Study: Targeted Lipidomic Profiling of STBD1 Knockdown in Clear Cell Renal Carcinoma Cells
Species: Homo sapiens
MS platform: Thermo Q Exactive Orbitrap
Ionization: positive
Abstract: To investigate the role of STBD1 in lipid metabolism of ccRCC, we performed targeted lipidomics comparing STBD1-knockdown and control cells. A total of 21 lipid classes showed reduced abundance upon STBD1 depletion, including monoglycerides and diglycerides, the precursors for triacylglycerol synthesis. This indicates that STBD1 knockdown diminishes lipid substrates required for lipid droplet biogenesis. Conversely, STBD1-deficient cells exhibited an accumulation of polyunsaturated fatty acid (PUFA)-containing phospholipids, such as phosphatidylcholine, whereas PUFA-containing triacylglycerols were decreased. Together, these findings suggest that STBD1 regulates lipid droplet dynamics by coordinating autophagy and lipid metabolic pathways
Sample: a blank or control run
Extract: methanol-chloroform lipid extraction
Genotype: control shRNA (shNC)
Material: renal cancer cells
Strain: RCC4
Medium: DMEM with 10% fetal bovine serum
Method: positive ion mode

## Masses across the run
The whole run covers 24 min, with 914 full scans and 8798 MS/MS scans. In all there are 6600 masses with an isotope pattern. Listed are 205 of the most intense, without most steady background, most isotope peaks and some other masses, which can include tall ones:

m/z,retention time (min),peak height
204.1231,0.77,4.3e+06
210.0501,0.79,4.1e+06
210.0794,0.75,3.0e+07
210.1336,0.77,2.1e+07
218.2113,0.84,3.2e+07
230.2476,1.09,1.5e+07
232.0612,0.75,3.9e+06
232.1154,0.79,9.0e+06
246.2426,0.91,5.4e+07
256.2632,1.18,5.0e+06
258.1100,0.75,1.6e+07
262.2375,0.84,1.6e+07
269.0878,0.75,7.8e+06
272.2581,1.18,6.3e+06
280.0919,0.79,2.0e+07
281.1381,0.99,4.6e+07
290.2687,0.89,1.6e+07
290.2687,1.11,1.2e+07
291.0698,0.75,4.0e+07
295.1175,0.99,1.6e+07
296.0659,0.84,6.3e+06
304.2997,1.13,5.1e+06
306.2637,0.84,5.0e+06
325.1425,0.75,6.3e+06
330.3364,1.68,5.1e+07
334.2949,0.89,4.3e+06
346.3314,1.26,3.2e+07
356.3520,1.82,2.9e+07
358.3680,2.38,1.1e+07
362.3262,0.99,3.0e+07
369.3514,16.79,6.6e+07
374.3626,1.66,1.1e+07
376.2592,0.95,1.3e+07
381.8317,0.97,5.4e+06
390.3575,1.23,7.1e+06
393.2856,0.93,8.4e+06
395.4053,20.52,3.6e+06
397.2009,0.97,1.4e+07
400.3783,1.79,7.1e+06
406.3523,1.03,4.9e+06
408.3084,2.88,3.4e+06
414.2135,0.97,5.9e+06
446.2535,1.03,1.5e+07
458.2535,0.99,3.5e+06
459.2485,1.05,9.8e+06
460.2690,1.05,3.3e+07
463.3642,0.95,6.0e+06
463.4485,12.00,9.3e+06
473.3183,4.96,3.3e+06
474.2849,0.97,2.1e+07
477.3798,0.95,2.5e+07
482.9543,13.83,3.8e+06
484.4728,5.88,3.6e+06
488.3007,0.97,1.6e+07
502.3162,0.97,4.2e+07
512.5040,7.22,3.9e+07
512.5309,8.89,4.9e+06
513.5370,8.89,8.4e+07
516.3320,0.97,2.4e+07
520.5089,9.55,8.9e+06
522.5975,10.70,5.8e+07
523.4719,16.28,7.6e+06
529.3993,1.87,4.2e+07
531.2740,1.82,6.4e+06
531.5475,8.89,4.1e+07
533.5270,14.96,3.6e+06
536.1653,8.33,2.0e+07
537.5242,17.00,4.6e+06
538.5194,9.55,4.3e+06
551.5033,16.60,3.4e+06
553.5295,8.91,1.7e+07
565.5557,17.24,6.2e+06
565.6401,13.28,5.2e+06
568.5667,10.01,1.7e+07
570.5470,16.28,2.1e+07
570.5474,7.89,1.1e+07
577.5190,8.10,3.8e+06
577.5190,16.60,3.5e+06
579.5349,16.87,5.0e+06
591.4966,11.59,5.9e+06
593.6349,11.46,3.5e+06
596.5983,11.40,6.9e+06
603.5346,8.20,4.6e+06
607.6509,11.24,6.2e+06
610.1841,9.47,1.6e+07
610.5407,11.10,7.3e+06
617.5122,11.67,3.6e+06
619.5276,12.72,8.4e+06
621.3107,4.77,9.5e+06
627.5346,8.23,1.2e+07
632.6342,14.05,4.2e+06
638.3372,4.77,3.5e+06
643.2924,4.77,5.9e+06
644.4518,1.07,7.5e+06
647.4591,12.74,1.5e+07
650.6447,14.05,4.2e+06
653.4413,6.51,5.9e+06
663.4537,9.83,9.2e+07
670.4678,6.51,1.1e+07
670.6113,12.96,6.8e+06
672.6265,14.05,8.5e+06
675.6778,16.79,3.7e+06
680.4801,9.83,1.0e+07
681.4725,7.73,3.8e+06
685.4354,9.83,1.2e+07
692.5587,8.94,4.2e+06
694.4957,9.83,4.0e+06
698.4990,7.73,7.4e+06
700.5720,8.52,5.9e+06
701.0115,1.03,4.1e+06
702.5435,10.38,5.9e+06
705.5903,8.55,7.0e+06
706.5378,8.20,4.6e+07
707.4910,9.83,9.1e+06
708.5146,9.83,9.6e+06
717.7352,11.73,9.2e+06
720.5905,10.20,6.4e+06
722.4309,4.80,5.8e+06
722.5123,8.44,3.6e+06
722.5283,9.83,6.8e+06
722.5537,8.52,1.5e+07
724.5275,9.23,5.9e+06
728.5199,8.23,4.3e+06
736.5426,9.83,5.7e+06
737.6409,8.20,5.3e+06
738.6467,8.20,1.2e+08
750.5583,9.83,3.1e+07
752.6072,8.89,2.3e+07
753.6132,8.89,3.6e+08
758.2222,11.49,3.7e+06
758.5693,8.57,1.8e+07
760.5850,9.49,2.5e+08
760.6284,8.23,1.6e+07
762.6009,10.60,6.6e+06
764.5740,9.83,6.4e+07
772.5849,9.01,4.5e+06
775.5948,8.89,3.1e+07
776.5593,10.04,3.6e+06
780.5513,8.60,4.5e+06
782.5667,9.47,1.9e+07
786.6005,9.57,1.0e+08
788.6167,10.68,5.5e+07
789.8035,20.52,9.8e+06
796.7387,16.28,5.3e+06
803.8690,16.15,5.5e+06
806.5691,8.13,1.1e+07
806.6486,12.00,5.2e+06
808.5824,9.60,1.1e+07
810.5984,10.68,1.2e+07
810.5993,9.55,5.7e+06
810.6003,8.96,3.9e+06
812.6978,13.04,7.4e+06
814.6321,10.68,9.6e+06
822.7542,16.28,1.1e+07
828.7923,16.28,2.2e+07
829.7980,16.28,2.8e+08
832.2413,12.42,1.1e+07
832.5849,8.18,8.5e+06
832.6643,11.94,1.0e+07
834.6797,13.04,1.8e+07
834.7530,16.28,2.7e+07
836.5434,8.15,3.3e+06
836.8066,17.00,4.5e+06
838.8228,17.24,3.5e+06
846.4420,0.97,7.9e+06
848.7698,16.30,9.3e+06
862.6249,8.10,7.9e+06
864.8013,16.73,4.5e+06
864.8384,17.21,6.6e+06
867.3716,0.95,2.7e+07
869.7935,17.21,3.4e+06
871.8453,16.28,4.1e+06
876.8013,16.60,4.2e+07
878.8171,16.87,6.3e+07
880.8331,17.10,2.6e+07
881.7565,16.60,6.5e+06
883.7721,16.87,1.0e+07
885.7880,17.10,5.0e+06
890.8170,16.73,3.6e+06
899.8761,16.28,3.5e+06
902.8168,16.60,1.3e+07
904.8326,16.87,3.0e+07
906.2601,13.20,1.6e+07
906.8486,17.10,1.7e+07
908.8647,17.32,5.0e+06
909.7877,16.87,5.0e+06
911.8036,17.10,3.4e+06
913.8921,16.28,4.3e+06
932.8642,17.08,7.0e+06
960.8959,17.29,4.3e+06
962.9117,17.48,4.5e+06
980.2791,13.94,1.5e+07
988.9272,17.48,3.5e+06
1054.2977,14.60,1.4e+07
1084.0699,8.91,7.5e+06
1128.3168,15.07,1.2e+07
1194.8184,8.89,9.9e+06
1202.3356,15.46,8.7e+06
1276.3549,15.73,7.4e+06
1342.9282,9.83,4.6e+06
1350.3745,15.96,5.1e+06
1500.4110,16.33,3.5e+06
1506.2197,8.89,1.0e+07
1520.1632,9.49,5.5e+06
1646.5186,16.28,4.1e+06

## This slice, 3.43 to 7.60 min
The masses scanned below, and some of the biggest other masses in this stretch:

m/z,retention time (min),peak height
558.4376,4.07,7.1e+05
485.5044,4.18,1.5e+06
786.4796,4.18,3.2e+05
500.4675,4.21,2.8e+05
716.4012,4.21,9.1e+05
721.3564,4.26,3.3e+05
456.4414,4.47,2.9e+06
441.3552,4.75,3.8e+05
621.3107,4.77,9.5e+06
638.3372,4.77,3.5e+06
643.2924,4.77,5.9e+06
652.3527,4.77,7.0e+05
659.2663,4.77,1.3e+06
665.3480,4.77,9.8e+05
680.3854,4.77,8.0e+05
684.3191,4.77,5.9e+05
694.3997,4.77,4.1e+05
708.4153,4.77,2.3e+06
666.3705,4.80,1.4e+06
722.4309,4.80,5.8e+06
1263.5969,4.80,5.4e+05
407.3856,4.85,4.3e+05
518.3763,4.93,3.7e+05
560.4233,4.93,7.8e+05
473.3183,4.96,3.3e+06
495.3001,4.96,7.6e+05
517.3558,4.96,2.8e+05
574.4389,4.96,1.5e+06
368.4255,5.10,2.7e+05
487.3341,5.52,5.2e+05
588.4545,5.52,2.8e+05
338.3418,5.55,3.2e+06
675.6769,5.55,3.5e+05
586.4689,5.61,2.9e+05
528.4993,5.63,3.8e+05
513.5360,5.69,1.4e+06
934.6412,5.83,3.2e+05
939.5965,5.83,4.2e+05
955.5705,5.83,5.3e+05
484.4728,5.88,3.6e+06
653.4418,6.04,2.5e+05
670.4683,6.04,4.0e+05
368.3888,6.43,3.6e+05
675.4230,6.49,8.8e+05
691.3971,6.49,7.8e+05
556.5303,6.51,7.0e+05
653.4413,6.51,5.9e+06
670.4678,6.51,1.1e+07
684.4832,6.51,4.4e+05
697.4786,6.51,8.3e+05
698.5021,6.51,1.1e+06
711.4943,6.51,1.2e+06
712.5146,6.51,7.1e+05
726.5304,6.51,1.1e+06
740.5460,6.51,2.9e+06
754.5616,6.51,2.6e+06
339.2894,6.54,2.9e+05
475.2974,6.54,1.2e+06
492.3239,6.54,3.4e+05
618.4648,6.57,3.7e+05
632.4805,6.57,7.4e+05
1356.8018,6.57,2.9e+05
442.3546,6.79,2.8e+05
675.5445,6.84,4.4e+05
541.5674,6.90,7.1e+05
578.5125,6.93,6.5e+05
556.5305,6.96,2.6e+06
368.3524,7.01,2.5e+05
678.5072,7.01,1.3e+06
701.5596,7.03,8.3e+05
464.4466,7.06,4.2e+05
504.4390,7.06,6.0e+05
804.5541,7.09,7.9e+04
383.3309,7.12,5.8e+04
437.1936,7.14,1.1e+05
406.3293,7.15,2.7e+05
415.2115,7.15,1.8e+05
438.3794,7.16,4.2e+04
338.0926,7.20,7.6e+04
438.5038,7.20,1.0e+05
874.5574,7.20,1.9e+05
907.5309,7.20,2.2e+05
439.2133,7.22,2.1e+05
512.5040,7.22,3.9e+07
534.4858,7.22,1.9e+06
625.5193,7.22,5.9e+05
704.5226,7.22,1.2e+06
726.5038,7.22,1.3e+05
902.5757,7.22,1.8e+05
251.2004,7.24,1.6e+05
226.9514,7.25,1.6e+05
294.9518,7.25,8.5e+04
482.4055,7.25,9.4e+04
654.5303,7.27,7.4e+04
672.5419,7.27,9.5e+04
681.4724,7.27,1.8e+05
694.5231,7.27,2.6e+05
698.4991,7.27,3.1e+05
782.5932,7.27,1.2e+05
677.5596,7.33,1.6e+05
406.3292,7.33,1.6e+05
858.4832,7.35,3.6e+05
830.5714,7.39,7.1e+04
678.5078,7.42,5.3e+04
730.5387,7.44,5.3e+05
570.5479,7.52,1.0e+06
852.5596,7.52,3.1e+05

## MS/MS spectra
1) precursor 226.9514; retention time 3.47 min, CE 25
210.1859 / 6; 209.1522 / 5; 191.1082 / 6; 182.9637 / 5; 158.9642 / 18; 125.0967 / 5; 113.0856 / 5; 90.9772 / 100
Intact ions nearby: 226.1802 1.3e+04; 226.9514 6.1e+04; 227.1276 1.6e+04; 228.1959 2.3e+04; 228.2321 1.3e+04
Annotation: Reads as salt cluster ion.

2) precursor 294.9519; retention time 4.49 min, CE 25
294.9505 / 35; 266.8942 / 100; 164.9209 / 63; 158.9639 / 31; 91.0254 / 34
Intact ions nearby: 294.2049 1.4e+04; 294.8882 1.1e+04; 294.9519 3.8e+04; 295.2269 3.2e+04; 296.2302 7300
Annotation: Reads as inorganic or metal-containing ion. The spectrum may be mixed.

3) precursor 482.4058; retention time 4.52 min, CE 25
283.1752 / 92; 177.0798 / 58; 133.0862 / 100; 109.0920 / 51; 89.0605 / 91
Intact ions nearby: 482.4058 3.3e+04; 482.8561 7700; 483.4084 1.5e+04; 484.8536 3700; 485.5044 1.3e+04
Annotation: Ion formula C25H56NO7+; adduct and structure open. A better scan would help confirm this.

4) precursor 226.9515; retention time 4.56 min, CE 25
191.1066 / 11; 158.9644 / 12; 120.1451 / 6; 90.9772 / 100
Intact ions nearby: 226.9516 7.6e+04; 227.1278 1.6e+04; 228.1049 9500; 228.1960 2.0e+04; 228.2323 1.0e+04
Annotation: Reads as salt cluster ion.

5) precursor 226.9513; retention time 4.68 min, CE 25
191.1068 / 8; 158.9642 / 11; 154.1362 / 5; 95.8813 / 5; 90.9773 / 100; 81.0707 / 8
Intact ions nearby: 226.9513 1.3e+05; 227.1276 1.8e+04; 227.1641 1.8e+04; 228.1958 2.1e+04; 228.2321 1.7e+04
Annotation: Reads as salt cluster ion.

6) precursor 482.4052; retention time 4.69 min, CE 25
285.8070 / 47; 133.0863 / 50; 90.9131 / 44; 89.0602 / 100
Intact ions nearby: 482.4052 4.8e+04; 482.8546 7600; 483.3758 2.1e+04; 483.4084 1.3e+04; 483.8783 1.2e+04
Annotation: Likely formula C25H52O7 ([M+NH4]+, ion C25H56NO7+). Likely class: Organooxygen compounds. A better scan would help confirm this.

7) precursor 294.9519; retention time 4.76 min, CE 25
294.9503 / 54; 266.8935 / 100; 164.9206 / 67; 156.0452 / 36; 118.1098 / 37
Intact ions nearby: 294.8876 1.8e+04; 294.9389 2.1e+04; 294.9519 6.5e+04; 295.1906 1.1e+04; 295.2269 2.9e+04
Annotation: Reads as inorganic or metal-containing ion. The spectrum may be mixed.

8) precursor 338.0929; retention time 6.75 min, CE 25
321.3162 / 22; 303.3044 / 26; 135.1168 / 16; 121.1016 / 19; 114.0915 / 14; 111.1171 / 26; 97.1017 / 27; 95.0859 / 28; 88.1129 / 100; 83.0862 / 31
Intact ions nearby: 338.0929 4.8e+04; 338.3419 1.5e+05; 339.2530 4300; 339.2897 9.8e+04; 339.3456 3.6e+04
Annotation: Small ions: 121.1016 C9H13+, 114.0915 C6H12NO+, 111.1171 C8H15+, 97.1017 C7H13+, 95.0859 C7H11+, 88.1129 C5H14N+, 83.0862 C6H11+. The spectrum may be mixed.

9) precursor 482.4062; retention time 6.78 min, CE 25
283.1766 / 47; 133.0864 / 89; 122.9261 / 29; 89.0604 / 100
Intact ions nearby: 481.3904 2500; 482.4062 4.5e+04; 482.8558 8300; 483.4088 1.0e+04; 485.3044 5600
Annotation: Likely formula C25H52O7 ([M+NH4]+, ion C25H56NO7+). Likely class: Organooxygen compounds. A better scan would help confirm this.
Possible structures for C25H52O7 [M+NH4]+ (probability):
  CCCCCCCCCCCCCOCCOCCOCCOCCOCCOCCO: 0.25
  CCCCCCCCCCCC(C)OCCOCCOCCOCCOCCOCCO (in silico): 0.05
  none of these: 0.70
Fragment ions:
  283.1766 = C12H27O7+

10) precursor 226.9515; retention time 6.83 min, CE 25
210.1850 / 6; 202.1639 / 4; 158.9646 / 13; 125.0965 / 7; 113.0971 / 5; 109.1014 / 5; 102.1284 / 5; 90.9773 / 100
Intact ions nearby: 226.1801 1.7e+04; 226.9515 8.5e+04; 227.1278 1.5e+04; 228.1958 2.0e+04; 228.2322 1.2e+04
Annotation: Reads as salt cluster ion.

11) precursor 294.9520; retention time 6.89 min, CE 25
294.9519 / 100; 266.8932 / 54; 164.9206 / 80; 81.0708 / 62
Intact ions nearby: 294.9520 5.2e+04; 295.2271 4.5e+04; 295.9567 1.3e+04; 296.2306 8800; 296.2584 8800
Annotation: Reads as inorganic or metal-containing ion. A better scan would help confirm this. The spectrum may be mixed.

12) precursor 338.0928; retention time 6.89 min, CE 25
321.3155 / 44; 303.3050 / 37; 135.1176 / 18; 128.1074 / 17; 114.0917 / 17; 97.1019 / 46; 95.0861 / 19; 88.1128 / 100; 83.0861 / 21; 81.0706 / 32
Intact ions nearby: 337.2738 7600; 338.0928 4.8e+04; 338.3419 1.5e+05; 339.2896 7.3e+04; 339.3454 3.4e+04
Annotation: Small ions: 135.1176 C10H15+, 128.1074 C7H14NO+, 114.0917 C6H12NO+, 97.1019 C7H13+, 95.0861 C7H11+, 88.1128 C5H14N+, 83.0861 C6H11+, 81.0706 C6H9+. The spectrum may be mixed.

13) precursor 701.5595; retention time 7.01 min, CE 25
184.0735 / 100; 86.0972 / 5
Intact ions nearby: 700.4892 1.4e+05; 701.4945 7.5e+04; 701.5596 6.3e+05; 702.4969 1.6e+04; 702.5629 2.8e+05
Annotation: [M+H]+ of SM 34:2;O2, C39H77N2O6P.
Fragment ions:
  86.0972 = C5H12N+
  184.0735 = C5H15NO4P+

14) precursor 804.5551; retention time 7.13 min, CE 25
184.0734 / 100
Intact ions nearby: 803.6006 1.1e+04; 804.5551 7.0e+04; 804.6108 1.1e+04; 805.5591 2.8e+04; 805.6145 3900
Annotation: Lipid: PC 38:7 (C46H78NO8P, [M+H]+).
Fragment ions:
  184.0734 = C5H15NO4P+

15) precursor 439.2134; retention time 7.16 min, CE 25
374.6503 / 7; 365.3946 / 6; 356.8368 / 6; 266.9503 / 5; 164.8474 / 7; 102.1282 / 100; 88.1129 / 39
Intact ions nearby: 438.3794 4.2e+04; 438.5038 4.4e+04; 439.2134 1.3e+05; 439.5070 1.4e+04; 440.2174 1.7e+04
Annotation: Small ions: 102.1282 C6H16N+, 88.1129 C5H14N+.

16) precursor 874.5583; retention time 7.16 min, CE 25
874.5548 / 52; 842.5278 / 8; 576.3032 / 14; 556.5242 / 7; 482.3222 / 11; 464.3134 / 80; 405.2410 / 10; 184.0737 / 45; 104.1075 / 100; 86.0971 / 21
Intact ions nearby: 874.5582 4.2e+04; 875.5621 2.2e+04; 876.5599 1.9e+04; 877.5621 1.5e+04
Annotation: Small ions: 104.1075 C5H14NO+, 86.0971 C5H12N+. Often a marker: 104.1075 (choline); isomers are possible.

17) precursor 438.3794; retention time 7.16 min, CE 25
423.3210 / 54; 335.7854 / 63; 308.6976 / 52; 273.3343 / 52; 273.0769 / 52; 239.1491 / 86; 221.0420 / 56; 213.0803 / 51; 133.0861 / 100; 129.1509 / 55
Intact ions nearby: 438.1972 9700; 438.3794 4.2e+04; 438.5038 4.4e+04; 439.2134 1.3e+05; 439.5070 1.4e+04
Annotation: Best ion formula, uncertain: C23H52NO6+. A better scan would help confirm this. The spectrum may be mixed.

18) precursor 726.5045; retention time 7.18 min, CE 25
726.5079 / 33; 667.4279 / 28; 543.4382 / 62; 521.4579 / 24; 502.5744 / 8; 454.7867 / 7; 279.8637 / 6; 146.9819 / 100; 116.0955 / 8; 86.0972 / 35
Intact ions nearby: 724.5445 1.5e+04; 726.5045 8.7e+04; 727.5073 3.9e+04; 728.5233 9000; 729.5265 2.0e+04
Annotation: Likely formula C38H74NO8P ([M+Na]+, ion C38H74NNaO8P+).
Fragment ions:
  86.0972 = C5H12N+
  146.9819 = C2H5NaO4P+
  726.5079 = C38H74NNaO8P+ (precursor)

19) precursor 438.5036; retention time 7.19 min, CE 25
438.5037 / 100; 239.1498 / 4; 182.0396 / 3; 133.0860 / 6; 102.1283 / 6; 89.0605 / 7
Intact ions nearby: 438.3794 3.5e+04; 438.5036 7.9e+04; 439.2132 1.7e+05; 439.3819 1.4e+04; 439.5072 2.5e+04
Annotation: Best ion formula, uncertain: C30H64N+.

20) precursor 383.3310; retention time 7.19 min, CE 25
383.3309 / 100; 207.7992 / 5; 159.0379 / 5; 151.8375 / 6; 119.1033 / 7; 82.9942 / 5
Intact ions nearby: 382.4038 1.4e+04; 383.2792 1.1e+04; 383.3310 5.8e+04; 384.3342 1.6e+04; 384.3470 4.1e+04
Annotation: Best ion formula, uncertain: C27H43O+. A better scan would help confirm this.

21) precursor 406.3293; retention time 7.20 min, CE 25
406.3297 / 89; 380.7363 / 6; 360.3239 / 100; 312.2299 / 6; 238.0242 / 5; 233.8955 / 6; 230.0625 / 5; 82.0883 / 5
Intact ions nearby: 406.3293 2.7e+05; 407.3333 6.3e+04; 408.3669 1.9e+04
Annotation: Best ion formula, uncertain: C23H45NNaO3+. A better scan would help confirm this.

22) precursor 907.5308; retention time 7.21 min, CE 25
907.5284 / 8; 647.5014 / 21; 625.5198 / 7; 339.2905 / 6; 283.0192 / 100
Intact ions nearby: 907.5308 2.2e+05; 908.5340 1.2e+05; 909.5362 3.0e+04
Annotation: Ion formula C47H81NaO13P+; adduct and structure open.

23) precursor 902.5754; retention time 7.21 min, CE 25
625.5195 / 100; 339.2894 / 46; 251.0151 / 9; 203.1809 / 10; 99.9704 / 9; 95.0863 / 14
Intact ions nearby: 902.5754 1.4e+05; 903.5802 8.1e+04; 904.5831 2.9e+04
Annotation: [M+NH4]+ of PI 38:5, C47H81O13P (rule-based lipid annotation).
Fragment ions:
  95.0863 = C7H11+
  203.1809 = C15H23+
  625.5195 = C34H74O7P+

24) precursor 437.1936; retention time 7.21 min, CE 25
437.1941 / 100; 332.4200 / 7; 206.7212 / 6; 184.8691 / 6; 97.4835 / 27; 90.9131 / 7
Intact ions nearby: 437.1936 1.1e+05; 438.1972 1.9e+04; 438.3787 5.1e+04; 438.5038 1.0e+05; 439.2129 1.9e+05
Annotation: Best ion formula, uncertain: C24H30NaO6+. Another ion of the same compound would help confirm this.

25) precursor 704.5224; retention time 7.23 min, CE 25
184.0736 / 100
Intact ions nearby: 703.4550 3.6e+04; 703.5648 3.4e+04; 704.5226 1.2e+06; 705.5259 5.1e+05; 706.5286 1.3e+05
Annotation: Comes out with scan 18, and together they fit one molecule, C38H74NO8P, as [M+Na]+ there and [M+H]+ here. [M+H]+ of PC 30:1, C38H74NO8P.
Fragment ions:
  184.0736 = C5H15NO4P+

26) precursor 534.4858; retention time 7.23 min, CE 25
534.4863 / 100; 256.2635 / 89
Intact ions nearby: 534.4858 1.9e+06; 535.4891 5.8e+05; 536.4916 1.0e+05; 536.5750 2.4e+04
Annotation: Ion formula C32H65NNaO3+; adduct and structure open. Another ion of the same compound would help confirm this.

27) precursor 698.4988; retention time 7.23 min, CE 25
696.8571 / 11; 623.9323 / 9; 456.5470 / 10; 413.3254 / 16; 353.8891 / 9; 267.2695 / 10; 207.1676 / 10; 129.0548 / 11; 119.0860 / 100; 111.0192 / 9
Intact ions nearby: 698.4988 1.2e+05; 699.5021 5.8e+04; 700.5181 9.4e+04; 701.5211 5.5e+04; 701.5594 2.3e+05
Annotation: [M+NH4]+ of C42H64O7; a weak lead is CCCCCCCCCCCCCCCCCC(=O)OCC(O)C1OC(c2ccc(C)c(C)c2)OC2COC(c3ccc(C)c(C)c3)OC21 or something close to it. A better scan would help confirm this.
Fragment ions:
  119.0860 = C9H11+
  129.0548 = C6H9O3+
  267.2695 = C18H35O+

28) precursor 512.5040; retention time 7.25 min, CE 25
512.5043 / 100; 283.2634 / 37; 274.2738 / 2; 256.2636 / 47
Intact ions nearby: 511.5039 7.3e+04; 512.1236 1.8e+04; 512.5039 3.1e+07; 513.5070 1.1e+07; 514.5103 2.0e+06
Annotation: Ion formula C32H66NO3+; adduct and structure open.

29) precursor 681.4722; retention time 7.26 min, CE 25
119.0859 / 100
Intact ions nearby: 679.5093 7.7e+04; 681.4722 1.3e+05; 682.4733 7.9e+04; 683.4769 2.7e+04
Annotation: Appears at about the same time as scan 27, and together they fit one molecule, C42H64O7, as [M+NH4]+ there and [M+H]+ here. The ion is then C42H65O7+.
Fragment ions:
  119.0859 = C9H11+

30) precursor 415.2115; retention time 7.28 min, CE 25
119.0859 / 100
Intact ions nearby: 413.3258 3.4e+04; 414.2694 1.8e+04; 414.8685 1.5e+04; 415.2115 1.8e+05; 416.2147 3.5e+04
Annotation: Best ion formula, uncertain: C24H31O6+.
Fragment ions:
  119.0859 = C9H11+

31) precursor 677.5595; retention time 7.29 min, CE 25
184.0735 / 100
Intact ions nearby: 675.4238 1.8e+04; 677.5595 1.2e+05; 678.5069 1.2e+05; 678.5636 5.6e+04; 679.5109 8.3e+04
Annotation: Fragments are those of a sphingomyelin. Mass fits SM 32:0;O2, C37H77N2O6P, as [M+H]+.
Fragment ions:
  184.0735 = C5H15NO4P+

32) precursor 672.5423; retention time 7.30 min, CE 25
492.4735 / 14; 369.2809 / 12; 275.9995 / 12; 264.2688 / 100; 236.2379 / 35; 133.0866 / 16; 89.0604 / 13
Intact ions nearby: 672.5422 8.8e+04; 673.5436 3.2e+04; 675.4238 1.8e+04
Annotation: Fragments are those of a hexosylceramide. Mass fits HexCer 32:1;O2, C38H73NO8, as [M+H]+. Sum composition; the individual chains are not resolved.
Fragment ions:
  236.2379 = C16H30N+
  369.2809 = C25H37O2+

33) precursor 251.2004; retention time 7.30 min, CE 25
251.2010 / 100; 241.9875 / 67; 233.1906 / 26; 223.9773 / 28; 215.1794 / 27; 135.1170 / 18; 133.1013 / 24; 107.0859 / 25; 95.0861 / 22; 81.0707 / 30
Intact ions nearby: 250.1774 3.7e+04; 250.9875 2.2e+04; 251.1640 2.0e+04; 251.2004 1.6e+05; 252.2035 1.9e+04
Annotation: Ion formula C16H27O2+; adduct and structure open.
Fragment ions:
  81.0707 = C6H9+
  95.0861 = C7H11+
  107.0859 = C8H11+
  133.1013 = C10H13+
  135.1170 = C10H15+
  233.1906 = C16H25O+ (H2O lost)
  251.2010 = C16H27O2+ (precursor)

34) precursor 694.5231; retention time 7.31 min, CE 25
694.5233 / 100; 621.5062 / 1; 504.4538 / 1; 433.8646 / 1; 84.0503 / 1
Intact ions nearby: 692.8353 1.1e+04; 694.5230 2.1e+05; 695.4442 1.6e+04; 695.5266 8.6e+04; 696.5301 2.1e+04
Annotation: Elutes with scan 32, and together they fit one molecule, C38H73NO8, as [M+H]+ there and [M+Na]+ here. That would make the ion C38H73NNaO8+.

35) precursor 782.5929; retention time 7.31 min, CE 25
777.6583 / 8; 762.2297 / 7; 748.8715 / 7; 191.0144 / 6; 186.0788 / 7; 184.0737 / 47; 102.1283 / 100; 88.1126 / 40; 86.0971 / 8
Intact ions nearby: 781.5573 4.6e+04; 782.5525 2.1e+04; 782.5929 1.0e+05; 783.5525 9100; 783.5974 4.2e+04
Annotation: Small ions: 102.1283 C6H16N+, 88.1126 C5H14N+, 86.0971 C5H12N+.

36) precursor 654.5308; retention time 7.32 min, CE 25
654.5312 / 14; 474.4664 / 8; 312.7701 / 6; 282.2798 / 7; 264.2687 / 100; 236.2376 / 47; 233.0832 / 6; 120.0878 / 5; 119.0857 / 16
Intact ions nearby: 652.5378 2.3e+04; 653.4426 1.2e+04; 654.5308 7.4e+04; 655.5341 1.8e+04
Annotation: Ion formula C38H72NO7+; adduct and structure open.

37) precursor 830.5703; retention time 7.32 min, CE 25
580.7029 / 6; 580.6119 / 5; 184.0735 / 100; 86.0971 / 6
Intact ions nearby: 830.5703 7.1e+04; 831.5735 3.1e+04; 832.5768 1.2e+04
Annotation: [M+H]+ of PC 40:8, C48H80NO8P (rule-based lipid annotation).
Fragment ions:
  86.0971 = C5H12N+
  184.0735 = C5H15NO4P+

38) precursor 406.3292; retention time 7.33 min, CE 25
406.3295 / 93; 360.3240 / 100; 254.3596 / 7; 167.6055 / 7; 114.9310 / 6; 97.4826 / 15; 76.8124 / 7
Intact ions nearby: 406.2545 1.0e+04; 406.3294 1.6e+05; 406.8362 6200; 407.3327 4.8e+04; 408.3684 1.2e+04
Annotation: Best ion formula, uncertain: C23H45NNaO3+. A better scan would help confirm this.

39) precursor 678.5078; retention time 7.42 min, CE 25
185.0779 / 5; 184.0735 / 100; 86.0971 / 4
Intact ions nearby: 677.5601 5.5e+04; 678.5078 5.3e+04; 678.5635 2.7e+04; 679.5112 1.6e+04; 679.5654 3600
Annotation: phosphatidylcholine; PC 28:0; C36H72NO8P; [M+H]+.
Fragment ions:
  86.0971 = C5H12N+
  184.0735 = C5H15NO4P+

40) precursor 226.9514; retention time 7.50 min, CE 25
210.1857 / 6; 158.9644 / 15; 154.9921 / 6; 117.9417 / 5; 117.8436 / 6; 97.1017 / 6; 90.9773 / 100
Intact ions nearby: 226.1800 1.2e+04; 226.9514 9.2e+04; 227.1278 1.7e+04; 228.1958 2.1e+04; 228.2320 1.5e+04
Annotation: Reads as salt cluster ion.

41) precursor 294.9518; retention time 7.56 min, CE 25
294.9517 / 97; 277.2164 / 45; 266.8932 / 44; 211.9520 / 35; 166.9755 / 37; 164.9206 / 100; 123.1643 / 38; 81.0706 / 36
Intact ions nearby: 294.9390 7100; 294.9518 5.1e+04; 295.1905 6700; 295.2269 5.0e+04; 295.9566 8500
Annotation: Reads as inorganic or metal-containing ion. A better scan would help confirm this. The spectrum may be mixed.

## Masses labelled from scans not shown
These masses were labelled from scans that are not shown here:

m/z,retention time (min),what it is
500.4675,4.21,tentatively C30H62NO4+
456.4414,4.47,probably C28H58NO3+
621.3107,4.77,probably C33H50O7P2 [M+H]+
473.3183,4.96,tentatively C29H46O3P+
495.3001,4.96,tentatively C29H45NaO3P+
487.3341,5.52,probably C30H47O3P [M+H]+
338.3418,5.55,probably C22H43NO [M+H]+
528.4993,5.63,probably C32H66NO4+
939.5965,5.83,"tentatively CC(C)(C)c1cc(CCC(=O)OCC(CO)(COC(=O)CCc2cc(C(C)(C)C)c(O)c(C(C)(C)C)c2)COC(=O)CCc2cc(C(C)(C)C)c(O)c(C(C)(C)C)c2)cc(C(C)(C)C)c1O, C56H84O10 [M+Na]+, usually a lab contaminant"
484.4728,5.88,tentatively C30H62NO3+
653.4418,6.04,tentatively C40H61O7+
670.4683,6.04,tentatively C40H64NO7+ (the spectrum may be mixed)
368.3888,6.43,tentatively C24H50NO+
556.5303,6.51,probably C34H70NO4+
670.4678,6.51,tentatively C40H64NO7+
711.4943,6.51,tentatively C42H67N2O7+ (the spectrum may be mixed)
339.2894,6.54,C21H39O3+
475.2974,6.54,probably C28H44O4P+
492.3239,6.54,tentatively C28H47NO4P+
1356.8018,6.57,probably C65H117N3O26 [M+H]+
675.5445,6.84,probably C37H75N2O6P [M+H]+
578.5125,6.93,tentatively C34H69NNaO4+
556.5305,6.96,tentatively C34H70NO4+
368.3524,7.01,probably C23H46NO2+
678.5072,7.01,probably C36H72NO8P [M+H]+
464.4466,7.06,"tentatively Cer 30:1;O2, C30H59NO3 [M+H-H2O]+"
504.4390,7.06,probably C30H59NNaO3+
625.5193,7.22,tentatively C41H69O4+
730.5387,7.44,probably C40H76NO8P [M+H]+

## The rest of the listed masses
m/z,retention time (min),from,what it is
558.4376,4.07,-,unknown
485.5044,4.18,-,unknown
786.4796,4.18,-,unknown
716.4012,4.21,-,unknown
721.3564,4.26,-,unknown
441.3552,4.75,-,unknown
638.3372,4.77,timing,probably [M+NH4]+ of the molecule that gives 621.3107 (C33H50O7P2)
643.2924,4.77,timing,probably [M+Na]+ of the molecule that gives 621.3107 (C33H50O7P2)
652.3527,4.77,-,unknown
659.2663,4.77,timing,probably [M+K]+ of the molecule that gives 621.3107 (C33H50O7P2)
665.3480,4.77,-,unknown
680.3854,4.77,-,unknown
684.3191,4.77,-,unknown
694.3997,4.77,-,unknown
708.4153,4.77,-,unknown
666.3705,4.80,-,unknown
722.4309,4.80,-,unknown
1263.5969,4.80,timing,probably [2M+Na]+ of the molecule that gives 621.3107 (C33H50O7P2)
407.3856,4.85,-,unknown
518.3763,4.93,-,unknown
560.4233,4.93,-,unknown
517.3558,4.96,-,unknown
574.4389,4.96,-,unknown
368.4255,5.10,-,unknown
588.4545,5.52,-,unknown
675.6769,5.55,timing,probably [2M+H]+ of the molecule that gives 338.3418 (C22H43NO)
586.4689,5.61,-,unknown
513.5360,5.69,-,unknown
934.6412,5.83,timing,"probably [M+NH4]+ of the molecule that gives 939.5965 (C56H84O10), usually a lab contaminant"
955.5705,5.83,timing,"probably [M+K]+ of the molecule that gives 939.5965 (C56H84O10), usually a lab contaminant"
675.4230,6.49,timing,probably [M+Na]+ of the molecule that gives 670.4678 (tentatively C40H60O7)
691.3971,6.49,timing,probably [M+K]+ of the molecule that gives 670.4678 (tentatively C40H60O7)
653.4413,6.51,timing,probably [M+H]+ of the molecule that gives 670.4678 (tentatively C40H60O7)
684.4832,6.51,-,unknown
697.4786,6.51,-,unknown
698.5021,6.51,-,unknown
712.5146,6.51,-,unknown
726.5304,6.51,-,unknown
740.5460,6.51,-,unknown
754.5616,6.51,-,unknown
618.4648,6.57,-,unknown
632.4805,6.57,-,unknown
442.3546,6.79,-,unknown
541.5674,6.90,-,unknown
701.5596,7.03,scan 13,"SM 34:2;O2, C39H77N2O6P [M+H]+"
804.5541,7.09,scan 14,"PC 38:7, C46H78NO8P [M+H]+"
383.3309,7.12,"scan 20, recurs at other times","tentatively C27H43O+ (perhaps background, or a peak's tail)"
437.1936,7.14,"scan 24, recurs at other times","tentatively C24H30NaO6+ (perhaps background, or a peak's tail)"
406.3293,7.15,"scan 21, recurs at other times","tentatively C23H45NNaO3+ (perhaps background, or a peak's tail)"
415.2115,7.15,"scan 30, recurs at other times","tentatively C24H31O6+ (perhaps background, or a peak's tail)"
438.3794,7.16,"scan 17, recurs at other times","tentatively C23H52NO6+ (the spectrum may be mixed) (perhaps background, or a peak's tail)"
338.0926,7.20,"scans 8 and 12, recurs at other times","unknown (perhaps background, or a peak's tail)"
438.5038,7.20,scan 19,tentatively C30H64N+
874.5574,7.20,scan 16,unknown
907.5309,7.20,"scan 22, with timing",probably [M+Na]+ of the molecule that gives 902.5757 (PI 38:5)
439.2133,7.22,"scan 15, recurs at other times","unknown (perhaps background, or a peak's tail)"
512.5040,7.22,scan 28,probably C32H66NO3+
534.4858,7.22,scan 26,probably C32H65NNaO3+
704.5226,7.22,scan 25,"PC 30:1, C38H74NO8P [M+H]+"
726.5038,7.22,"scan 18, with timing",probably [M+Na]+ of the molecule that gives 704.5226 (PC 30:1)
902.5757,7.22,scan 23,"PI 38:5, C47H81O13P [M+NH4]+"
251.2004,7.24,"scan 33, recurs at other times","C16H27O2+ (perhaps background, or a peak's tail)"
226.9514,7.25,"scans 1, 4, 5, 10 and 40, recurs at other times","probably a salt cluster ion (perhaps background, or a peak's tail)"
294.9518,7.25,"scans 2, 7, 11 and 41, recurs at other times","probably an inorganic or metal-containing ion (perhaps background, or a peak's tail)"
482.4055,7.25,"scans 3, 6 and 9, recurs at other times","probably C25H52O7 [M+NH4]+ (perhaps background, or a peak's tail)"
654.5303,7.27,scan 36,probably C38H72NO7+
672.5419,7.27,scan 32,"HexCer 32:1;O2, C38H73NO8 [M+H]+"
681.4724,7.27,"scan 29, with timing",probably [M+H]+ of the molecule that gives 698.4991 (C42H64O7)
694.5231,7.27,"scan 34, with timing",probably [M+Na]+ of the molecule that gives 672.5419 (HexCer 32:1;O2)
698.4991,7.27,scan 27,"tentatively CCCCCCCCCCCCCCCCCC(=O)OCC(O)C1OC(c2ccc(C)c(C)c2)OC2COC(c3ccc(C)c(C)c3)OC21 or an isomer, C42H64O7 [M+NH4]+"
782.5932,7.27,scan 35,unknown
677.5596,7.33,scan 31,"SM 32:0;O2, C37H77N2O6P [M+H]+"
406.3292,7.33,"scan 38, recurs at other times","tentatively C23H45NNaO3+ (perhaps background, or a peak's tail)"
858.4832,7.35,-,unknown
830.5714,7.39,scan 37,"PC 40:8, C48H80NO8P [M+H]+"
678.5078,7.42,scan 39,"PC 28:0, C36H72NO8P [M+H]+"
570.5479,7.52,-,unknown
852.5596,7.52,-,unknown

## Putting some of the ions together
- At 4.77 min, 5 masses probably come from one molecule, C33H50O7P2: 621.3107 [M+H]+, 643.2924 [M+Na]+, 638.3372 [M+NH4]+, 659.2663 [M+K]+ and 1263.5969 [2M+Na]+.
- At 5.55 min, 2 masses probably come from one molecule, C22H43NO: 338.3418 [M+H]+ and 675.6769 [2M+H]+.
- At 5.83 min, 3 masses probably come from one molecule, tentatively CC(C)(C)c1cc(CCC(=O)OCC(CO)(COC(=O)CCc2cc(C(C)(C)C)c(O)c(C(C)(C)C)c2)COC(=O)CCc2cc(C(C)(C)C)c(O)c(C(C)(C)C)c2)cc(C(C)(C)C)c1O (C56H84O10), usually a lab contaminant: 939.5965 [M+Na]+, 934.6412 [M+NH4]+ and 955.5705 [M+K]+.
- At 6.51 min, 4 masses probably come from one molecule, C40H60O7: 670.4678 [M+NH4]+, 653.4413 [M+H]+, 675.4230 [M+Na]+ and 691.3971 [M+K]+.
- At 7.22 min, 2 masses probably come from one molecule, PC 30:1 (C38H74NO8P): 704.5226 [M+H]+ and 726.5038 [M+Na]+.
- At 7.22 min, 2 masses probably come from one molecule, PI 38:5 (C47H81O13P): 902.5757 [M+NH4]+ and 907.5309 [M+Na]+.
- At 7.27 min, 2 masses probably come from one molecule, HexCer 32:1;O2 (C38H73NO8): 672.5419 [M+H]+ and 694.5231 [M+Na]+.
- At 7.27 min, 2 masses probably come from one molecule, tentatively CCCCCCCCCCCCCCCCCC(=O)OCC(O)C1OC(c2ccc(C)c(C)c2)OC2COC(c3ccc(C)c(C)c3)OC21 or an isomer (C42H64O7): 698.4991 [M+NH4]+ and 681.4724 [M+H]+.